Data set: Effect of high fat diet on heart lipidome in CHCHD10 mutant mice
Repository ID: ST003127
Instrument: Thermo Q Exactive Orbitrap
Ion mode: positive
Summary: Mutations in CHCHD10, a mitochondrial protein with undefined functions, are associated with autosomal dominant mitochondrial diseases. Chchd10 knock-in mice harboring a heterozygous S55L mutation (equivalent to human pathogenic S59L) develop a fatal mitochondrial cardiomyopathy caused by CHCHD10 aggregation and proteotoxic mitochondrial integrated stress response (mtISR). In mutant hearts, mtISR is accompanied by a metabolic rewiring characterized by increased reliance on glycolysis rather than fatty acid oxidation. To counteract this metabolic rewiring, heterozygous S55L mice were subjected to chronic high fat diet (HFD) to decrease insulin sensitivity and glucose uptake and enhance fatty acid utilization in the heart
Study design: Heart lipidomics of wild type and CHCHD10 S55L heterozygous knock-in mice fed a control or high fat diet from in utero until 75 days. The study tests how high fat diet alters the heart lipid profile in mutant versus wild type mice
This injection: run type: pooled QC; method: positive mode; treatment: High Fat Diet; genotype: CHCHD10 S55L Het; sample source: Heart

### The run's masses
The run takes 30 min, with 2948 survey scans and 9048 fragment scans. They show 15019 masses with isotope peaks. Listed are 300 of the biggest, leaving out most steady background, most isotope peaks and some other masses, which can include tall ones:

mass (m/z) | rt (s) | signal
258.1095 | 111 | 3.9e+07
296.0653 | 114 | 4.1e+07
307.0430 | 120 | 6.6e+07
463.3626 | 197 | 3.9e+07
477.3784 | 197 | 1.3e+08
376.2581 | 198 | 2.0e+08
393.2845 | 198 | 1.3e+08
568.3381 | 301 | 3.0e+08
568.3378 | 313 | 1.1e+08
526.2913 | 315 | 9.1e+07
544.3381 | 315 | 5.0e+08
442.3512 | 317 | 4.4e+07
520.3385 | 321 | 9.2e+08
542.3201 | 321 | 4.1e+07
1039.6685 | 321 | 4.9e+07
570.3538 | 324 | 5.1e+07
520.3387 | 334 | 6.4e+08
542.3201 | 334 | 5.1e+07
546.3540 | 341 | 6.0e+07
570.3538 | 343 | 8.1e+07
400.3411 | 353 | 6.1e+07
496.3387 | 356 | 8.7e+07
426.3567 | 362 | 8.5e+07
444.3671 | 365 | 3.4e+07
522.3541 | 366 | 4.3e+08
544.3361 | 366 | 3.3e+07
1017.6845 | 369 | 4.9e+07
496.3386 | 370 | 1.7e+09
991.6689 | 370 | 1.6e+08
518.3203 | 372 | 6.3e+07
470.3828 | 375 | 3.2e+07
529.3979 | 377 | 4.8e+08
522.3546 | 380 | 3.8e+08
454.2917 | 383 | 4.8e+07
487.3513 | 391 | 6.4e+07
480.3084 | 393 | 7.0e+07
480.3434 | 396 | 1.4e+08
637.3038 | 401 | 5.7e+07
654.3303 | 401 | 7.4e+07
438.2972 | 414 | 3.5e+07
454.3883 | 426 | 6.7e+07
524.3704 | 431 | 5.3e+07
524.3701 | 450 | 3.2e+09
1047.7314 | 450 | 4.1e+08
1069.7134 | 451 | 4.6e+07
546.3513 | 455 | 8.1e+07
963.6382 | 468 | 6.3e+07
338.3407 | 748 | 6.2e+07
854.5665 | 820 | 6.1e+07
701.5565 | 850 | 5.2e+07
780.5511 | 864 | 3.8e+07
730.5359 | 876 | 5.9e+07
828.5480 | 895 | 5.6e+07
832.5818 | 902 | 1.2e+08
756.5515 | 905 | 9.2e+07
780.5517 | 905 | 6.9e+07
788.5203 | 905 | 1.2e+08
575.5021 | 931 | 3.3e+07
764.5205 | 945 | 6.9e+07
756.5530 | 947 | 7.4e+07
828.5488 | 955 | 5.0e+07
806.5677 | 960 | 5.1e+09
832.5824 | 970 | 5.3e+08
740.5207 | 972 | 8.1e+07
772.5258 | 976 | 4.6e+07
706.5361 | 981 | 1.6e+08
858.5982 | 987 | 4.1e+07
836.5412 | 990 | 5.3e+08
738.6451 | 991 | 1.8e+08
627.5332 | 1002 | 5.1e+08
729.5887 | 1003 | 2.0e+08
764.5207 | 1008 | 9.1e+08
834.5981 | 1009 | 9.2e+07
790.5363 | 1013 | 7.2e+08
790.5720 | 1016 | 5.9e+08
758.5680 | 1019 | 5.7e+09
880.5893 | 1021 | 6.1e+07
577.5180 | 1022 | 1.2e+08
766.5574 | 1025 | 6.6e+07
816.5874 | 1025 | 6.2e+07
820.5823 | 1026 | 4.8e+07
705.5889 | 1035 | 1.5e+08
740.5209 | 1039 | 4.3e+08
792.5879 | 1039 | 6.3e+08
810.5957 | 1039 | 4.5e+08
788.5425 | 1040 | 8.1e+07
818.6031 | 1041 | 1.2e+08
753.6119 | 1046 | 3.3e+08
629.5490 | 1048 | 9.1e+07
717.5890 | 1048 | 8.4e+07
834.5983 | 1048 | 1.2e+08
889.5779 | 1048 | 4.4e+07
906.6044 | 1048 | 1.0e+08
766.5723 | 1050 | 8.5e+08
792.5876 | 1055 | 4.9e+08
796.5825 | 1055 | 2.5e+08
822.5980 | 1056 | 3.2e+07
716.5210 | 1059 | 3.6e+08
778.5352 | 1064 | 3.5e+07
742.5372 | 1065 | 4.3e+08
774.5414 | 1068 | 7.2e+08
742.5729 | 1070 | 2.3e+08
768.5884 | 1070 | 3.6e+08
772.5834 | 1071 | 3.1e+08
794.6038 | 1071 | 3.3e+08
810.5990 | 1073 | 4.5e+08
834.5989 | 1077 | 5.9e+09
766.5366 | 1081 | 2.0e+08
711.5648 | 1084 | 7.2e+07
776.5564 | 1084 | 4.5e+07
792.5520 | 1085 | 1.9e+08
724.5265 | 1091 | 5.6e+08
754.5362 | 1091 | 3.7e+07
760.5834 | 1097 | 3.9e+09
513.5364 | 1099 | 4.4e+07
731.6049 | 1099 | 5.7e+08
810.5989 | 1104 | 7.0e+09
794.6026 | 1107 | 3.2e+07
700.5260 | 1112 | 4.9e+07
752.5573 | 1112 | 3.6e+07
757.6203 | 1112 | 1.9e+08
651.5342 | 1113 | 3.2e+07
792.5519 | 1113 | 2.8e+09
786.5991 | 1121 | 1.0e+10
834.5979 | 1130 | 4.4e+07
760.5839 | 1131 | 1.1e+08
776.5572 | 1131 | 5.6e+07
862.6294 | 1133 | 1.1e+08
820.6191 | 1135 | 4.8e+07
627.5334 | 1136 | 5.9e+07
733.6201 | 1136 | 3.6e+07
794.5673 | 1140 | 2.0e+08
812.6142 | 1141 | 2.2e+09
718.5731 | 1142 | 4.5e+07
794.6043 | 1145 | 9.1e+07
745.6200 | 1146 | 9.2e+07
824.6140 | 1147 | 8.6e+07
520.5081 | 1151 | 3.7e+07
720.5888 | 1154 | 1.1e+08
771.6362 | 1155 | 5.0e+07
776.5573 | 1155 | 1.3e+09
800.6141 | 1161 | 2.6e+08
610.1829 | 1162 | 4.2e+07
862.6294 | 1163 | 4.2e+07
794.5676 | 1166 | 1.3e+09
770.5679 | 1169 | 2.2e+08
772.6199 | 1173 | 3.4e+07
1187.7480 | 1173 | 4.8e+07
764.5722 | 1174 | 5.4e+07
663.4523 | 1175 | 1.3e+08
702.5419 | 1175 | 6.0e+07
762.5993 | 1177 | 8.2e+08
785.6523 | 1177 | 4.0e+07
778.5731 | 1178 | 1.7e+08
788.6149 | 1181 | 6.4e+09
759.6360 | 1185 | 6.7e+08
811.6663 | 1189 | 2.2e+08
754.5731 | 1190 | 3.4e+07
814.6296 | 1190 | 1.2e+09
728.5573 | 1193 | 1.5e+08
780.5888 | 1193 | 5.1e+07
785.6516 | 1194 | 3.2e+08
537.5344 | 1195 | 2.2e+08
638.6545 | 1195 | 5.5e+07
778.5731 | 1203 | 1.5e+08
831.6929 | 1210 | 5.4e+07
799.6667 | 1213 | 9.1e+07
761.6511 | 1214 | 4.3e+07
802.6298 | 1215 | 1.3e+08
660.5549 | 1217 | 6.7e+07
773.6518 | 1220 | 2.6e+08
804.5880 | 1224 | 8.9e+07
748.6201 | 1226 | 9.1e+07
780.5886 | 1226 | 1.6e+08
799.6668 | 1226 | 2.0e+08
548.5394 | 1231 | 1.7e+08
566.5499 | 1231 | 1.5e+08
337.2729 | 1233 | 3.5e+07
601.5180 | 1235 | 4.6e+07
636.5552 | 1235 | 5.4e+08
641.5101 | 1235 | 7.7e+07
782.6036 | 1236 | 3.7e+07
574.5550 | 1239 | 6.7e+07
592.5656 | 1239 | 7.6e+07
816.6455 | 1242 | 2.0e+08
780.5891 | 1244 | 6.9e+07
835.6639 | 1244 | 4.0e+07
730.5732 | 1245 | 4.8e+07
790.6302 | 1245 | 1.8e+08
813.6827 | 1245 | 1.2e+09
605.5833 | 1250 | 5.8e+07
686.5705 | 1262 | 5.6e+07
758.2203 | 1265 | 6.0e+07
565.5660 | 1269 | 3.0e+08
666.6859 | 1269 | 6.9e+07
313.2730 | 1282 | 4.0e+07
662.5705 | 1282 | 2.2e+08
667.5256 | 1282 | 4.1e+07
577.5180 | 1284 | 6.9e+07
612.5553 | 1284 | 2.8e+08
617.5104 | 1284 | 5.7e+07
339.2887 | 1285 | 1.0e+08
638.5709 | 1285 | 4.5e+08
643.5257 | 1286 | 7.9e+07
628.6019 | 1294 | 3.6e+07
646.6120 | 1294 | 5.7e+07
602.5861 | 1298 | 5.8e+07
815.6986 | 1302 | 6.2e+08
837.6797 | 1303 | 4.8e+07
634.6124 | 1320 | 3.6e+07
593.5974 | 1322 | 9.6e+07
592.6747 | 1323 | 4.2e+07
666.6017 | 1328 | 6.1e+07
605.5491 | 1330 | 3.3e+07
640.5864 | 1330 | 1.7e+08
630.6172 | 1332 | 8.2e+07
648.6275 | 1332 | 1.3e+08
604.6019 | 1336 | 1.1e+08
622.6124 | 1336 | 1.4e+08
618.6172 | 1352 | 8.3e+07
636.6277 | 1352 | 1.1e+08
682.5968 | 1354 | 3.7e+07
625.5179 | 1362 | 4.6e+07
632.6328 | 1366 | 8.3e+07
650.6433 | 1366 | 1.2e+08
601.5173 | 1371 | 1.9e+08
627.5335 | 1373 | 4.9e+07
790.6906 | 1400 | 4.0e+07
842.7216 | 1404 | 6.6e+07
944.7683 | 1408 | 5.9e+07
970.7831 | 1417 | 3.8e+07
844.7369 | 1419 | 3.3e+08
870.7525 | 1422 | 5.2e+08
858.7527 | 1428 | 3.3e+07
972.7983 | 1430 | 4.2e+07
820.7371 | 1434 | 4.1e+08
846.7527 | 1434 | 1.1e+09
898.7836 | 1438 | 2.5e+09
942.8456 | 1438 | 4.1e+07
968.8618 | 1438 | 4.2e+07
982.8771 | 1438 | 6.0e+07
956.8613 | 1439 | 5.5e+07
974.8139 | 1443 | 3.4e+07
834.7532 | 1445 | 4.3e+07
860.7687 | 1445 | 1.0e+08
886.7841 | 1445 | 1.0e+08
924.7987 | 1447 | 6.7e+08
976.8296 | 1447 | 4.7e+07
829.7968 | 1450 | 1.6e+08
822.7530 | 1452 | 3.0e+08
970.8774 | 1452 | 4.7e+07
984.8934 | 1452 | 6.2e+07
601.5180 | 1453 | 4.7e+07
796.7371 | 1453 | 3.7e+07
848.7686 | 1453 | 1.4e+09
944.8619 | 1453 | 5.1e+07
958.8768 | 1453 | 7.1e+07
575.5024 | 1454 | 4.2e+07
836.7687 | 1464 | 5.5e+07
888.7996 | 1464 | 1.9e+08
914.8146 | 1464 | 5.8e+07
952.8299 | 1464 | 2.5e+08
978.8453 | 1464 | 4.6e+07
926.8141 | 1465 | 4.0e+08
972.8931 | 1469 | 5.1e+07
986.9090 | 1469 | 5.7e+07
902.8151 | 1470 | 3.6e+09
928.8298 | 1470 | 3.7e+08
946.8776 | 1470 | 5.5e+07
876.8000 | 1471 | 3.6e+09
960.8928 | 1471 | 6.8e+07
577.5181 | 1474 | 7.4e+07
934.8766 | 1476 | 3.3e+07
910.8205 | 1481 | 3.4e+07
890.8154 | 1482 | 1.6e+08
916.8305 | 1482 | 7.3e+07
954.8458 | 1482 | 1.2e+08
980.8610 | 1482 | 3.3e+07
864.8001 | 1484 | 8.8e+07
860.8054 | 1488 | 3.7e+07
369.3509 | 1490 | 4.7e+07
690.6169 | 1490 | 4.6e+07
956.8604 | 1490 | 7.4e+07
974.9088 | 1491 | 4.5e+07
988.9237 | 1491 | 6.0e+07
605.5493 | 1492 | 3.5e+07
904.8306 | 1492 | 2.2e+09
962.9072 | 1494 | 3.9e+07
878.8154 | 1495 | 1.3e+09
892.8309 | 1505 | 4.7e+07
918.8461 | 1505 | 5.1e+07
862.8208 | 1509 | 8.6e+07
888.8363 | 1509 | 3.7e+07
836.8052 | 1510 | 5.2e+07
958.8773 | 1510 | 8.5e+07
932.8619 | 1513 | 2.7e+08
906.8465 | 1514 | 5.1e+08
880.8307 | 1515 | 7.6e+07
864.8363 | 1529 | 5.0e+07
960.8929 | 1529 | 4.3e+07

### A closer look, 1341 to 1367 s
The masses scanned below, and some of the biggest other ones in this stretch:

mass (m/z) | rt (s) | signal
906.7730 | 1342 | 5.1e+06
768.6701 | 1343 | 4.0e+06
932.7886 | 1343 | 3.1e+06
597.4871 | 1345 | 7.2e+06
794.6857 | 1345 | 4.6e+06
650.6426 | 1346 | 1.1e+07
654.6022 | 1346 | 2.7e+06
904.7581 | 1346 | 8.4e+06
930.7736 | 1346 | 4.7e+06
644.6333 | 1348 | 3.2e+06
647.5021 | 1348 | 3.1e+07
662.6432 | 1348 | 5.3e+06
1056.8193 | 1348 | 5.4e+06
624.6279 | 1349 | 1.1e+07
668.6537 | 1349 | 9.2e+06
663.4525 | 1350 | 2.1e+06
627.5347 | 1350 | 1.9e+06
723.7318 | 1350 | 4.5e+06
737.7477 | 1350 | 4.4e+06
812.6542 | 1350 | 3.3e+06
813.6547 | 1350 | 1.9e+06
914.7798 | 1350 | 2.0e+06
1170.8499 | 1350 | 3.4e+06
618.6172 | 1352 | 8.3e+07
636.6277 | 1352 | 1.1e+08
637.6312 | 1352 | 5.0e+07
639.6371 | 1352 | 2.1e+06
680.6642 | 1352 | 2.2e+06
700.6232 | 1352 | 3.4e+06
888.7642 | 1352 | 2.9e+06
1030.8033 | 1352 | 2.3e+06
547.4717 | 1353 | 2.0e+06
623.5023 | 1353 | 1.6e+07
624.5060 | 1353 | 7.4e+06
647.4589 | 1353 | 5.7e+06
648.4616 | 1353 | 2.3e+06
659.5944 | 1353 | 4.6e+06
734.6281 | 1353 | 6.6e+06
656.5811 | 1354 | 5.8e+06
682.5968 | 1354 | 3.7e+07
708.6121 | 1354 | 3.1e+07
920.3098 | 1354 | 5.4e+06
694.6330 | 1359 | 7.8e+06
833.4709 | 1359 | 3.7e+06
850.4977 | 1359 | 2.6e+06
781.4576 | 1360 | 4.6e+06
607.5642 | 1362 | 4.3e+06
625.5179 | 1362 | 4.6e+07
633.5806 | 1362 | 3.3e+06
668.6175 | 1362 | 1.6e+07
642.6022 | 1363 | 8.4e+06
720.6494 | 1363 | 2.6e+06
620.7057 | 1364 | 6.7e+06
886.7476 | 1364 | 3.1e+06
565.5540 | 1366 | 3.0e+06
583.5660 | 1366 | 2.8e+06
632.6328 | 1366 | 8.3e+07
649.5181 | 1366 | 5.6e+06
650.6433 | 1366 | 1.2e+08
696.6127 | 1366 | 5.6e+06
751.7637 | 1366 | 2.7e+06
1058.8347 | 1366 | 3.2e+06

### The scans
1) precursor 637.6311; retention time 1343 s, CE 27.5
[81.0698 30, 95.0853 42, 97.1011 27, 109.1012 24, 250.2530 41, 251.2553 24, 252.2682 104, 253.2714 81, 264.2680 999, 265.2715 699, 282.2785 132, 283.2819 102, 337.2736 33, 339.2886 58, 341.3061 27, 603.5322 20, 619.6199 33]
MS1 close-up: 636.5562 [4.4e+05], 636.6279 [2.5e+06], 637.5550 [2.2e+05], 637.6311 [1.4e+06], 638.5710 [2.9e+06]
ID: Lipid Cer 41:1;O2 (C41H81NO3, [M+H]+); chains and positions are not fixed. What was isolated is the M+1 isotope of that ion.

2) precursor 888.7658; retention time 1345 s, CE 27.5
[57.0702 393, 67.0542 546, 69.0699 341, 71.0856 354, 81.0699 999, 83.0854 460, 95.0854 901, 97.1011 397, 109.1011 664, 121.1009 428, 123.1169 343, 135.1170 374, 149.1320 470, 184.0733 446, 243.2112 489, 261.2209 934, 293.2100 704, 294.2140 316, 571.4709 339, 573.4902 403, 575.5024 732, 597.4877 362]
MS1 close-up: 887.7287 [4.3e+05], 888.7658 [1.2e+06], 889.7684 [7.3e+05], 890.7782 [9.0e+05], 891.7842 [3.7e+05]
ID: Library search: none. No formula scored well. Small ions: 149.1320 C11H17+, 135.1170 C10H15+, 123.1169 C9H15+, 121.1009 C9H13+, 109.1011 C8H13+, 97.1011 C7H13+, 95.0854 C7H11+, 83.0854 C6H11+, 81.0699 C6H9+, 71.0856 C5H11+, 69.0699 C5H9+, 67.0542 C5H7+, 57.0702 C4H9+.

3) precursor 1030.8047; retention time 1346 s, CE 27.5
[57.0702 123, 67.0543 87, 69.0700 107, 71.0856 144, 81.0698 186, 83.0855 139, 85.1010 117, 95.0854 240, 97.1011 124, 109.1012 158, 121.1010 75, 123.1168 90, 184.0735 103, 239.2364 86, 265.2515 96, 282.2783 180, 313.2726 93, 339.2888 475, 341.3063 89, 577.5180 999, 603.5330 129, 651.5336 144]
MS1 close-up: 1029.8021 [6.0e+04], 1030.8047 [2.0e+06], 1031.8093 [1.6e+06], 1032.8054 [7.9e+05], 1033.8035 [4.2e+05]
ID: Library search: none. No formula scored well. Small ions: 123.1168 C9H15+, 121.1010 C9H13+, 109.1012 C8H13+, 97.1011 C7H13+, 95.0854 C7H11+, 85.1010 C6H13+, 83.0855 C6H11+, 81.0698 C6H9+, 71.0856 C5H11+, 69.0700 C5H9+, 67.0543 C5H7+, 57.0702 C4H9+.

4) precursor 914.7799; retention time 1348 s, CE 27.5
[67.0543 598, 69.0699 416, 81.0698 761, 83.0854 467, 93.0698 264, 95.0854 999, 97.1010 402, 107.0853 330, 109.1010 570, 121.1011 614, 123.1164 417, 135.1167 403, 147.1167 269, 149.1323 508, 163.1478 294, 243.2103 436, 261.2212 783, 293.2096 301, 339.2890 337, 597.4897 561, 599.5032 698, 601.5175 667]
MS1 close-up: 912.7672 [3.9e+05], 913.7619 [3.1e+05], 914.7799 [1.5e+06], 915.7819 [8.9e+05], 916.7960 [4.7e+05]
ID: Ion formula probably C57H104NO7+.
Peaks: 601.5175 = C39H69O4+; 599.5032 = C39H67O4+; 339.2890 = C21H39O3+; 293.2096 = C18H29O3+; 261.2212 = C18H29O+; 243.2103 = C18H27+; 163.1478 = C12H19+; 149.1323 = C11H17+; 147.1167 = C11H15+; 135.1167 = C10H15+; 123.1164 = C9H15+; 121.1011 = C9H13+; 109.1010 = C8H13+; 107.0853 = C8H11+; 97.1010 = C7H13+; 95.0854 = C7H11+; 93.0698 = C7H9+; 83.0854 = C6H11+; 81.0698 = C6H9+; 69.0699 = C5H9+; 67.0543 = C5H7+

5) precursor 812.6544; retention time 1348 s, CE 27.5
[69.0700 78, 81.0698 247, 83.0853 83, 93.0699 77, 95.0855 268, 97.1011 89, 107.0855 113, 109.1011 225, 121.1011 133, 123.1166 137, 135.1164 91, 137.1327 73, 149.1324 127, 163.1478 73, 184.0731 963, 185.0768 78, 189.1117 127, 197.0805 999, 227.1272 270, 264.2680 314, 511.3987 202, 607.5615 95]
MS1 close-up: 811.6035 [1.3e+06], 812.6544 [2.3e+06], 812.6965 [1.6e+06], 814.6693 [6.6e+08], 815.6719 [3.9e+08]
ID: Level 4: C47H91NO7P+.
Peaks: 264.2680 = C18H34N+; 227.1272 = C12H19O4+; 197.0805 = C10H13O4+; 189.1117 = C9H17O4+; 163.1478 = C12H19+; 149.1324 = C11H17+; 137.1327 = C10H17+; 135.1164 = C10H15+; 123.1166 = C9H15+; 121.1011 = C9H13+; 109.1011 = C8H13+; 107.0855 = C8H11+; 97.1011 = C7H13+; 95.0855 = C7H11+; 93.0699 = C7H9+; 83.0853 = C6H11+; 81.0698 = C6H9+; 69.0700 = C5H9+

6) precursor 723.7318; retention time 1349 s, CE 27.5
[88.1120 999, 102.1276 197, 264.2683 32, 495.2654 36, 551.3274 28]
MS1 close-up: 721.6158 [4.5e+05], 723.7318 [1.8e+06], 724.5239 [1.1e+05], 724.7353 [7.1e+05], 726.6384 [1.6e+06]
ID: Formula only (level 4): C46H94N2O3, [M+H]+.
Peaks: 102.1276 = C6H16N+; 88.1120 = C5H14N+

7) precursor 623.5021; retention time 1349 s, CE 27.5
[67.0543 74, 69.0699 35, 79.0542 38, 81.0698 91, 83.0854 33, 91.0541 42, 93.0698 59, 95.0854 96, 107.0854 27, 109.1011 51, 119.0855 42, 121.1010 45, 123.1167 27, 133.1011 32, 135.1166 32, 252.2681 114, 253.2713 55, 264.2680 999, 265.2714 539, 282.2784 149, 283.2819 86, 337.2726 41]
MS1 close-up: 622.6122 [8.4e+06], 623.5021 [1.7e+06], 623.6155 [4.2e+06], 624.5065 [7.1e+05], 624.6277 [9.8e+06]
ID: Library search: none. No formula scored well. Small ions: 109.1011 C8H13+, 95.0854 C7H11+, 93.0698 C7H9+, 81.0698 C6H9+, 67.0543 C5H7+. The spectrum may be mixed.

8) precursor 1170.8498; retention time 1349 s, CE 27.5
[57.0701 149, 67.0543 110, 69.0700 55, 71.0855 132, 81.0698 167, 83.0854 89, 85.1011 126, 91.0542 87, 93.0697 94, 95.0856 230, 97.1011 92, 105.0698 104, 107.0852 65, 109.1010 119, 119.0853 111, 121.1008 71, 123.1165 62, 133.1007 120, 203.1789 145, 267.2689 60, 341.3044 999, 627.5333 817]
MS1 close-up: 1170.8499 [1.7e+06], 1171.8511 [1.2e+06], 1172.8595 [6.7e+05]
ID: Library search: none. No formula scored well. Small ions: 133.1007 C10H13+, 123.1165 C9H15+, 121.1008 C9H13+, 119.0853 C9H11+, 109.1010 C8H13+, 107.0852 C8H11+, 105.0698 C8H9+, 97.1011 C7H13+, 95.0856 C7H11+, 93.0697 C7H9+, 91.0542 C7H7+, 85.1011 C6H13+, 83.0854 C6H11+, 81.0698 C6H9+, 71.0855 C5H11+, 69.0700 C5H9+, 67.0543 C5H7+, 57.0701 C4H9+.

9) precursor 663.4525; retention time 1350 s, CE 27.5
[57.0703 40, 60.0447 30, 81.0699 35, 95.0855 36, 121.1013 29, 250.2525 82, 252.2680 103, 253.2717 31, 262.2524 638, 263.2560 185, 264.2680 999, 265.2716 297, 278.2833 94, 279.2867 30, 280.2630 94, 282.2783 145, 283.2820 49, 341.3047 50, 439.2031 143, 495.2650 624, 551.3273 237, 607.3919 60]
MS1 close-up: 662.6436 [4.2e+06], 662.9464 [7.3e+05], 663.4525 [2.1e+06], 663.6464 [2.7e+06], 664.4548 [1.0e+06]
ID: Ion formula probably C42H64O4P+. A better scan would help confirm this. Some main peaks are unassigned, so the spectrum may be mixed. The spectrum may be mixed.

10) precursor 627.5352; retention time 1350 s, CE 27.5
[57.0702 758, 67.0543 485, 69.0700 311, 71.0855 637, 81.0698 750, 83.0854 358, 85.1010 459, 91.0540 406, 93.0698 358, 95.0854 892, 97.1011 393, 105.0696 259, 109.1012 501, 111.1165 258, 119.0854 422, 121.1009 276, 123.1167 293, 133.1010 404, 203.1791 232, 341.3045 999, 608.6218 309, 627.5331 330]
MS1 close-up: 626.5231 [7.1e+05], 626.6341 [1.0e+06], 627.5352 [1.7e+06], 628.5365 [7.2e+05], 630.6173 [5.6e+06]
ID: Ion formula probably C41H71O4+.
Peaks: 627.5331 = C41H71O4+ (precursor); 341.3045 = C21H41O3+; 203.1791 = C15H23+; 133.1010 = C10H13+; 123.1167 = C9H15+; 121.1009 = C9H13+; 119.0854 = C9H11+; 111.1165 = C8H15+; 109.1012 = C8H13+; 105.0696 = C8H9+; 97.1011 = C7H13+; 95.0854 = C7H11+; 93.0698 = C7H9+; 91.0540 = C7H7+; 85.1010 = C6H13+; 83.0854 = C6H11+; 81.0698 = C6H9+; 71.0855 = C5H11+; 69.0700 = C5H9+; 67.0543 = C5H7+; 57.0702 = C4H9+

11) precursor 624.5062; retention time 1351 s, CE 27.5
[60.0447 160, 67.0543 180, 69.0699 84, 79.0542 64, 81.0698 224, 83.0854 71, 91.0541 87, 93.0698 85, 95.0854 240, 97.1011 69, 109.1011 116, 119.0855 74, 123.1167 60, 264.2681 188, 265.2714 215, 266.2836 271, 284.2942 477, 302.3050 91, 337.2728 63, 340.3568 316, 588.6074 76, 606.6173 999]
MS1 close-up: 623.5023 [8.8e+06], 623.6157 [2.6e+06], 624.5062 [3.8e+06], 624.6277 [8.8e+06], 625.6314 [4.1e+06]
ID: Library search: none. No formula scored well. Small ions: 123.1167 C9H15+, 119.0855 C9H11+, 109.1011 C8H13+, 97.1011 C7H13+, 95.0854 C7H11+, 93.0698 C7H9+, 91.0541 C7H7+, 83.0854 C6H11+, 81.0698 C6H9+, 79.0542 C6H7+, 69.0699 C5H9+, 67.0543 C5H7+, 60.0447 C2H6NO+. The spectrum may be mixed.

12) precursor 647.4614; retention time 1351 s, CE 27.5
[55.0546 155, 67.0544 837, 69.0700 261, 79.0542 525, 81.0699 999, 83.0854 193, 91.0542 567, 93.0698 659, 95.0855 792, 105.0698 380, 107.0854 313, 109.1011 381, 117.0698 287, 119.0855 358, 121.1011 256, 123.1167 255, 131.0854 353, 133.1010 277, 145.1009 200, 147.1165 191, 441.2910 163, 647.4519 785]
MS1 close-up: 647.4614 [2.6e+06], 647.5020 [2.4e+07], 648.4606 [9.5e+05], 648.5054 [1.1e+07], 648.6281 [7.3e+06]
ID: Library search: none. Formula candidates: C37H63N2O7+, score 0.75; C35H68O8P+, score 0.22. Assuming C37H63N2O7+: assigned product ions: 147.1165 C11H15+, 145.1009 C11H13+, 133.1010 C10H13+, 131.0854 C10H11+, 123.1167 C9H15+, 121.1011 C9H13+, 119.0855 C9H11+, 117.0698 C9H9+, 109.1011 C8H13+, 107.0854 C8H11+, 105.0698 C8H9+, 95.0855 C7H11+, 93.0698 C7H9+, 91.0542 C7H7+, 83.0854 C6H11+, 81.0699 C6H9+, 79.0542 C6H7+, 69.0700 C5H9+, 67.0544 C5H7+, 55.0546 C4H7+. The spectrum may be mixed.

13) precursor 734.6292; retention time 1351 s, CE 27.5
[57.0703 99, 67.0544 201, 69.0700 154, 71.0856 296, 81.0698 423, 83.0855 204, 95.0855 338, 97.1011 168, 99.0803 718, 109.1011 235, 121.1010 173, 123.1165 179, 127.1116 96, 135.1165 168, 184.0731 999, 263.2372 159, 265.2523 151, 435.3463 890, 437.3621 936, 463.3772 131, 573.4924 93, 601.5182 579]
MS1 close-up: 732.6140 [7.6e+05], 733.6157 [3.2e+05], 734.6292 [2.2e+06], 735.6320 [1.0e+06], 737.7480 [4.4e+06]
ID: Lipid: TG 42:3 (C45H80O6, [M+NH4]+). Sum composition; the individual chains are not resolved.
Peaks: 601.5182 = C39H69O4+; 463.3772 = C29H51O4+; 437.3621 = C27H49O4+; 435.3463 = C27H47O4+; 265.2523 = C18H33O+; 263.2372 = C18H31O+; 135.1165 = C10H15+; 127.1116 = C8H15O+; 123.1165 = C9H15+; 121.1010 = C9H13+; 109.1011 = C8H13+; 99.0803 = C6H11O+; 97.1011 = C7H13+; 95.0855 = C7H11+; 83.0855 = C6H11+; 81.0698 = C6H9+; 71.0856 = C5H11+; 69.0700 = C5H9+; 67.0544 = C5H7+; 57.0703 = C4H9+

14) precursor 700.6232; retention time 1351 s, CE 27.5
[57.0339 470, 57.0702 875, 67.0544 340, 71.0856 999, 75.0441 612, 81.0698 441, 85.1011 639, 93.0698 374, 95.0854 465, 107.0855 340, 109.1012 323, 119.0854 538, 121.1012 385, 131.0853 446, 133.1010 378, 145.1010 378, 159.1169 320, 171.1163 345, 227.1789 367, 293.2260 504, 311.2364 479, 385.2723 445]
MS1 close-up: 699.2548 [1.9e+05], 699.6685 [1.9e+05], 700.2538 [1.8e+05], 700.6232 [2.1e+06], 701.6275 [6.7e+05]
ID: Ion formula probably C45H82NO4+. This ion alone may not settle the call.
Peaks: 385.2723 = C25H37O3+; 311.2364 = C22H31O+; 293.2260 = C22H29+; 227.1789 = C17H23+; 171.1163 = C13H15+; 159.1169 = C12H15+; 145.1010 = C11H13+; 133.1010 = C10H13+; 131.0853 = C10H11+; 121.1012 = C9H13+; 119.0854 = C9H11+; 109.1012 = C8H13+; 107.0855 = C8H11+; 95.0854 = C7H11+; 93.0698 = C7H9+; 85.1011 = C6H13+; 81.0698 = C6H9+; 75.0441 = C3H7O2+; 71.0856 = C5H11+; 67.0544 = C5H7+; 57.0702 = C4H9+; 57.0339 = C3H5O+

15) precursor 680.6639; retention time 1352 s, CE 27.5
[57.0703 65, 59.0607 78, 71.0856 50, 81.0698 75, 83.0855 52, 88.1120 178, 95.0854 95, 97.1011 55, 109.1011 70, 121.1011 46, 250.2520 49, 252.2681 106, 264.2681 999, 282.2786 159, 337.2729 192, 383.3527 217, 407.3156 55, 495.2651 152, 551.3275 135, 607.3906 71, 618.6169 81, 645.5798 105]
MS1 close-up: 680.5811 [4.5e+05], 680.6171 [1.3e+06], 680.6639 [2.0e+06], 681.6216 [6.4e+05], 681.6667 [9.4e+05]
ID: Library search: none. Formula candidates: C42H86N3O3+, score 0.38. Small ions: 109.1011 C8H13+, 97.1011 C7H13+, 95.0854 C7H11+, 88.1120 C5H14N+, 83.0855 C6H11+, 81.0698 C6H9+, 71.0856 C5H11+, 59.0607 C2H7N2+, 57.0703 C4H9+.

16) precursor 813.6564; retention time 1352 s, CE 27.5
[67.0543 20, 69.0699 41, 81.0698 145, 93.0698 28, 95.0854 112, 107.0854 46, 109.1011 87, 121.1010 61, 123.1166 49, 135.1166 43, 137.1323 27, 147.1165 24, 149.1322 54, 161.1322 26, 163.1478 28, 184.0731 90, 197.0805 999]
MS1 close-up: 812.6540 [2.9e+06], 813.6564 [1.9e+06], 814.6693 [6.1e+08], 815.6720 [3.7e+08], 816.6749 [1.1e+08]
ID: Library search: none. No formula scored well. Small ions: 149.1322 C11H17+, 121.1010 C9H13+, 109.1011 C8H13+, 95.0854 C7H11+, 81.0698 C6H9+.

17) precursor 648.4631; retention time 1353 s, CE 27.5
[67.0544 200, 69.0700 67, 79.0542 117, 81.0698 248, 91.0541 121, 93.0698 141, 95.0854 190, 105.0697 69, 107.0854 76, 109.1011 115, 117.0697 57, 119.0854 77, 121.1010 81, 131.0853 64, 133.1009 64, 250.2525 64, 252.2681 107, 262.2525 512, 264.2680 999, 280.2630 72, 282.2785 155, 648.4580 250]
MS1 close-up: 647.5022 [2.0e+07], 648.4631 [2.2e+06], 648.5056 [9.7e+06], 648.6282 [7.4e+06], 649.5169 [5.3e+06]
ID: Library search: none. Formula candidates: C41H62NO5+, score 0.15. Small ions: 133.1009 C10H13+, 131.0853 C10H11+, 121.1010 C9H13+, 119.0854 C9H11+, 117.0697 C9H9+, 109.1011 C8H13+, 107.0854 C8H11+, 105.0697 C8H9+, 95.0854 C7H11+, 93.0698 C7H9+, 91.0541 C7H7+, 81.0698 C6H9+, 79.0542 C6H7+, 69.0700 C5H9+, 67.0544 C5H7+. The spectrum may be mixed.

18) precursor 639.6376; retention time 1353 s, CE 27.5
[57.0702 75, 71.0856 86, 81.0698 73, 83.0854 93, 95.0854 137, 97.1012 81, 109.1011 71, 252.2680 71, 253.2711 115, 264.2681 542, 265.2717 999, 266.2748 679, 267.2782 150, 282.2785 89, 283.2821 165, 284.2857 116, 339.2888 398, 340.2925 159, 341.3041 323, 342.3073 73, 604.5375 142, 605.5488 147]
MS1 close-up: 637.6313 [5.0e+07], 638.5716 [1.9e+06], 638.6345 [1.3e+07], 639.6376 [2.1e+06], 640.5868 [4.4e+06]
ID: Ion formula probably C40H83N2O3+. This ion alone may not settle the call. Some main peaks are unassigned, so the spectrum may be mixed.

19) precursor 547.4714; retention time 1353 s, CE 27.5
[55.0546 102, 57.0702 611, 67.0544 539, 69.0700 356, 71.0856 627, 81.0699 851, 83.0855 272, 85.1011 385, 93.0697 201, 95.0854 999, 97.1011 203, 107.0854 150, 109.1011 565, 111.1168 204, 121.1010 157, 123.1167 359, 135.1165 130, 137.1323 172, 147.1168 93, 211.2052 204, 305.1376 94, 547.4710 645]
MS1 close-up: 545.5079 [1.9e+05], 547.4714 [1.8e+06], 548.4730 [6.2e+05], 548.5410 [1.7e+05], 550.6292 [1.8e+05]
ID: Likely formula C35H64O5 ([M+H-H2O]+, ion C35H63O4+). Class: Glycerolipids.
Peaks: 547.4710 = C35H63O4+ (precursor); 211.2052 = C14H27O+; 147.1168 = C11H15+; 137.1323 = C10H17+; 135.1165 = C10H15+; 123.1167 = C9H15+; 121.1010 = C9H13+; 111.1168 = C8H15+; 109.1011 = C8H13+; 107.0854 = C8H11+; 97.1011 = C7H13+; 95.0854 = C7H11+; 93.0697 = C7H9+; 85.1011 = C6H13+; 83.0855 = C6H11+; 81.0699 = C6H9+; 71.0856 = C5H11+; 69.0700 = C5H9+; 67.0544 = C5H7+; 57.0702 = C4H9+; 55.0546 = C4H7+

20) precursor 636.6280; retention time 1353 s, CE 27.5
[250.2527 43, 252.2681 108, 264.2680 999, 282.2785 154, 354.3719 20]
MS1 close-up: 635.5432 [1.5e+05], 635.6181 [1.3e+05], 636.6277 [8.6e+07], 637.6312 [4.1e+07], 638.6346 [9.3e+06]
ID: [M+H]+ of Cer 18:1;O2/23:0, C41H81NO3 (rule-based lipid annotation). Double-bond positions are not determined.
Peaks: 282.2785 = C18H36NO+; 264.2680 = C18H34N+; 252.2681 = C17H34N+; 250.2527 = C17H32N+

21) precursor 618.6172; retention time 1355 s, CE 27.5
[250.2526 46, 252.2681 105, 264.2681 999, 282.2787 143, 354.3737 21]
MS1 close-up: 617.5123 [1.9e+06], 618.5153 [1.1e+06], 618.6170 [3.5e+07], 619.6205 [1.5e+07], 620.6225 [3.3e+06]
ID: Cer 18:1;O2/23:0, C41H81NO3, [M+H-H2O]+; ceramide by its class-specific fragments. Double-bond positions are not determined.
Peaks: 282.2787 = C18H36NO+; 264.2681 = C18H34N+; 252.2681 = C17H34N+; 250.2526 = C17H32N+

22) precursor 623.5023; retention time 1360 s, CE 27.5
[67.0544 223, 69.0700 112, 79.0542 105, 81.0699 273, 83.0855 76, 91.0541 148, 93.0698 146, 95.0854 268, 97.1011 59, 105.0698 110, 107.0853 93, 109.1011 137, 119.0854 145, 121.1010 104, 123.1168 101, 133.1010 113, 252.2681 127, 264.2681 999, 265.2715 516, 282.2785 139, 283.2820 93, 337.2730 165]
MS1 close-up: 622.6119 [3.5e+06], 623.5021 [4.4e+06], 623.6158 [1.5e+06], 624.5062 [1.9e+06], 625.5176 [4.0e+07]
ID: Ion formula C41H67O4+; adduct and structure open. Class: Glycerolipids. A better scan would help confirm this.
Peaks: 337.2730 = C21H37O3+; 133.1010 = C10H13+; 123.1168 = C9H15+; 121.1010 = C9H13+; 119.0854 = C9H11+; 109.1011 = C8H13+; 107.0853 = C8H11+; 105.0698 = C8H9+; 97.1011 = C7H13+; 95.0854 = C7H11+; 93.0698 = C7H9+; 91.0541 = C7H7+; 83.0855 = C6H11+; 81.0699 = C6H9+; 79.0542 = C6H7+; 69.0700 = C5H9+; 67.0544 = C5H7+

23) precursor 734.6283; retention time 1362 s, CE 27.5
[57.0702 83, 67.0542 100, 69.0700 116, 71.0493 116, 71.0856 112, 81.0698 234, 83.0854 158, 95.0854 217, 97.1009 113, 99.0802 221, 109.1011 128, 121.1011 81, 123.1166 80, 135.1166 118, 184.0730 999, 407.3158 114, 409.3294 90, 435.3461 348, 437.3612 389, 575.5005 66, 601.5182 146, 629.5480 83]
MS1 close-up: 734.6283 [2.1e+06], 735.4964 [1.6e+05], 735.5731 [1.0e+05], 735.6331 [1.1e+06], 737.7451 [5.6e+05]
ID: Level 3: TG 42:3 | C45H80O6 | [M+NH4]+.
Peaks: 629.5480 = C41H73O4+; 601.5182 = C39H69O4+; 575.5005 = C37H67O4+; 437.3612 = C27H49O4+; 435.3461 = C27H47O4+; 409.3294 = C25H45O4+; 407.3158 = C25H43O4+; 135.1166 = C10H15+; 123.1166 = C9H15+; 121.1011 = C9H13+; 109.1011 = C8H13+; 99.0802 = C6H11O+; 97.1009 = C7H13+; 95.0854 = C7H11+; 83.0854 = C6H11+; 81.0698 = C6H9+; 71.0856 = C5H11+; 71.0493 = C4H7O+; 69.0700 = C5H9+; 67.0542 = C5H7+; 57.0702 = C4H9+

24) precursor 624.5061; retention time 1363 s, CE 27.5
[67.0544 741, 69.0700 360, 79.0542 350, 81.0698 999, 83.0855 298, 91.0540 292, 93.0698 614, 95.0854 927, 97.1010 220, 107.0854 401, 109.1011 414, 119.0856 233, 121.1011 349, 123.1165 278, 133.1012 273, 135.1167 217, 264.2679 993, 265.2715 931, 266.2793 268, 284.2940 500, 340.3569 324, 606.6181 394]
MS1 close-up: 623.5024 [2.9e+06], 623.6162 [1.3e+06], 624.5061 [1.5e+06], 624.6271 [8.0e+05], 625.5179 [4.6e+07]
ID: Ion formula probably C41H67O4+.

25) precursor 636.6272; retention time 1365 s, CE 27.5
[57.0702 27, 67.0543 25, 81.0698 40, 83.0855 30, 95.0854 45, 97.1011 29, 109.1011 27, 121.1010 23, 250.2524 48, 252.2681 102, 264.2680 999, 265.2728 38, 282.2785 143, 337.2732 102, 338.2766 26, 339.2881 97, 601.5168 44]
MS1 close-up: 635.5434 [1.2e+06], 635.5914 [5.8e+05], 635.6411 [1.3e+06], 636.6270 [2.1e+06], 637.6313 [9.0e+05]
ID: Fragments are those of a ceramide. Mass fits Cer 18:1;O2/23:0, C41H81NO3, as [M+H]+.
Peaks: 339.2881 = C21H39O3+; 337.2732 = C21H37O3+; 282.2785 = C18H36NO+; 264.2680 = C18H34N+; 252.2681 = C17H34N+; 250.2524 = C17H32N+; 95.0854 = C7H11+; 81.0698 = C6H9+

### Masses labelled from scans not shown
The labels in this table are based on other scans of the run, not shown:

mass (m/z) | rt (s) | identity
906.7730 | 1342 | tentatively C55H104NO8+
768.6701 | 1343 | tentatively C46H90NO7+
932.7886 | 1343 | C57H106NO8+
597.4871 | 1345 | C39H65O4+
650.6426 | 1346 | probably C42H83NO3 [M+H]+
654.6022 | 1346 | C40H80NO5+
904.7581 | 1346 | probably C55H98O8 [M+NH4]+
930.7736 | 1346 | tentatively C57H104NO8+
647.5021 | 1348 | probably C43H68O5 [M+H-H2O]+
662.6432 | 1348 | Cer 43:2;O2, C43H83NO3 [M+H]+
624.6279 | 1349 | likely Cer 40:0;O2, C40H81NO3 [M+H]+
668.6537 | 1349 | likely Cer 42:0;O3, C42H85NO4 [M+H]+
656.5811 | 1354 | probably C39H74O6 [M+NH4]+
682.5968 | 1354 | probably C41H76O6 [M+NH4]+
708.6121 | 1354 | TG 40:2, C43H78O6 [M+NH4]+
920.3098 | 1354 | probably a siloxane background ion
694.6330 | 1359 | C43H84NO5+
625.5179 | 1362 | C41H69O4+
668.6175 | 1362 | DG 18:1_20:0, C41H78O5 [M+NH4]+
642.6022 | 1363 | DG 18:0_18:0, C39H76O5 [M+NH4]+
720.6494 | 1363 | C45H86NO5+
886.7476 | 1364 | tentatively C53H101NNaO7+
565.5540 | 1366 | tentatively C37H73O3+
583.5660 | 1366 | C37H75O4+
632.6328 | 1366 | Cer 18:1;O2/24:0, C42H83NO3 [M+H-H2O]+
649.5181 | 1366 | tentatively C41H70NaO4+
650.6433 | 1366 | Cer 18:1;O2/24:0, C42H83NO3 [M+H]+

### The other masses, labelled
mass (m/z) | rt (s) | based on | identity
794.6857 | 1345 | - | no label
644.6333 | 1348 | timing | probably [M+H-H2O]+ of the molecule that gives 662.6432 (Cer 43:2;O2)
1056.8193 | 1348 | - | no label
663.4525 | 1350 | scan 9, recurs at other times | tentatively C42H64O4P+ (the spectrum may be mixed) (perhaps background, or a peak's tail)
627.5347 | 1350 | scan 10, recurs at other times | tentatively C41H71O4+ (perhaps background, or a peak's tail)
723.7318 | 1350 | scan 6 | probably C46H94N2O3 [M+H]+
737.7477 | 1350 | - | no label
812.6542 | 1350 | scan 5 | C47H91NO7P+
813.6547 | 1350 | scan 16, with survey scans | probably an isotope peak of 812.6542
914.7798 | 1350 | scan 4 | tentatively C57H104NO7+
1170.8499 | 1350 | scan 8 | no label
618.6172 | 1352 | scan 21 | Cer 18:1;O2/23:0, C41H81NO3 [M+H-H2O]+
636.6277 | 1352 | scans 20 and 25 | Cer 18:1;O2/23:0, C41H81NO3 [M+H]+
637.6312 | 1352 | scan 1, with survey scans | probably an isotope peak of 636.6277
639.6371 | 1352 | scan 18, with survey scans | probably an isotope peak of 636.6277, and not the ion that its scan alone suggests
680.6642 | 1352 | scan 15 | no label
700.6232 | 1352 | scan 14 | tentatively C45H82NO4+
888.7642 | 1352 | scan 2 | no label
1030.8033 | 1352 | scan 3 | no label
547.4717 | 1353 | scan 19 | probably C35H64O5 [M+H-H2O]+
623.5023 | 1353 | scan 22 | probably C41H67O4+
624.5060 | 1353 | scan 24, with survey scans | probably an isotope peak of 623.5023
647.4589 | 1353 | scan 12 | no label
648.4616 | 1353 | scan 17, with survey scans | probably an isotope peak of 647.4589
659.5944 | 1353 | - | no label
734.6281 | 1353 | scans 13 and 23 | TG 42:3, C45H80O6 [M+NH4]+
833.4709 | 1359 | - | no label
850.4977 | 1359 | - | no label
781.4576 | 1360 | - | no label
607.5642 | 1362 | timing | probably [M+H-H2O]+ of the molecule that gives 642.6022 (DG 18:0_18:0)
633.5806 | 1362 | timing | probably [M+H-H2O]+ of the molecule that gives 668.6175 (DG 18:1_20:0)
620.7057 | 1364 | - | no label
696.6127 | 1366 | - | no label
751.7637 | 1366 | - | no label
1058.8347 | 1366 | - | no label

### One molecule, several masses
- At 1348 s, 2 masses probably come from one molecule, Cer 43:2;O2 (C43H83NO3): 662.6432 [M+H]+ and 644.6333 [M+H-H2O]+.
- At 1362 s, 2 masses probably come from one molecule, DG 18:1_20:0 (C41H78O5): 668.6175 [M+NH4]+ and 633.5806 [M+H-H2O]+.
- At 1363 s, 2 masses probably come from one molecule, DG 18:0_18:0 (C39H76O5): 642.6022 [M+NH4]+ and 607.5642 [M+H-H2O]+.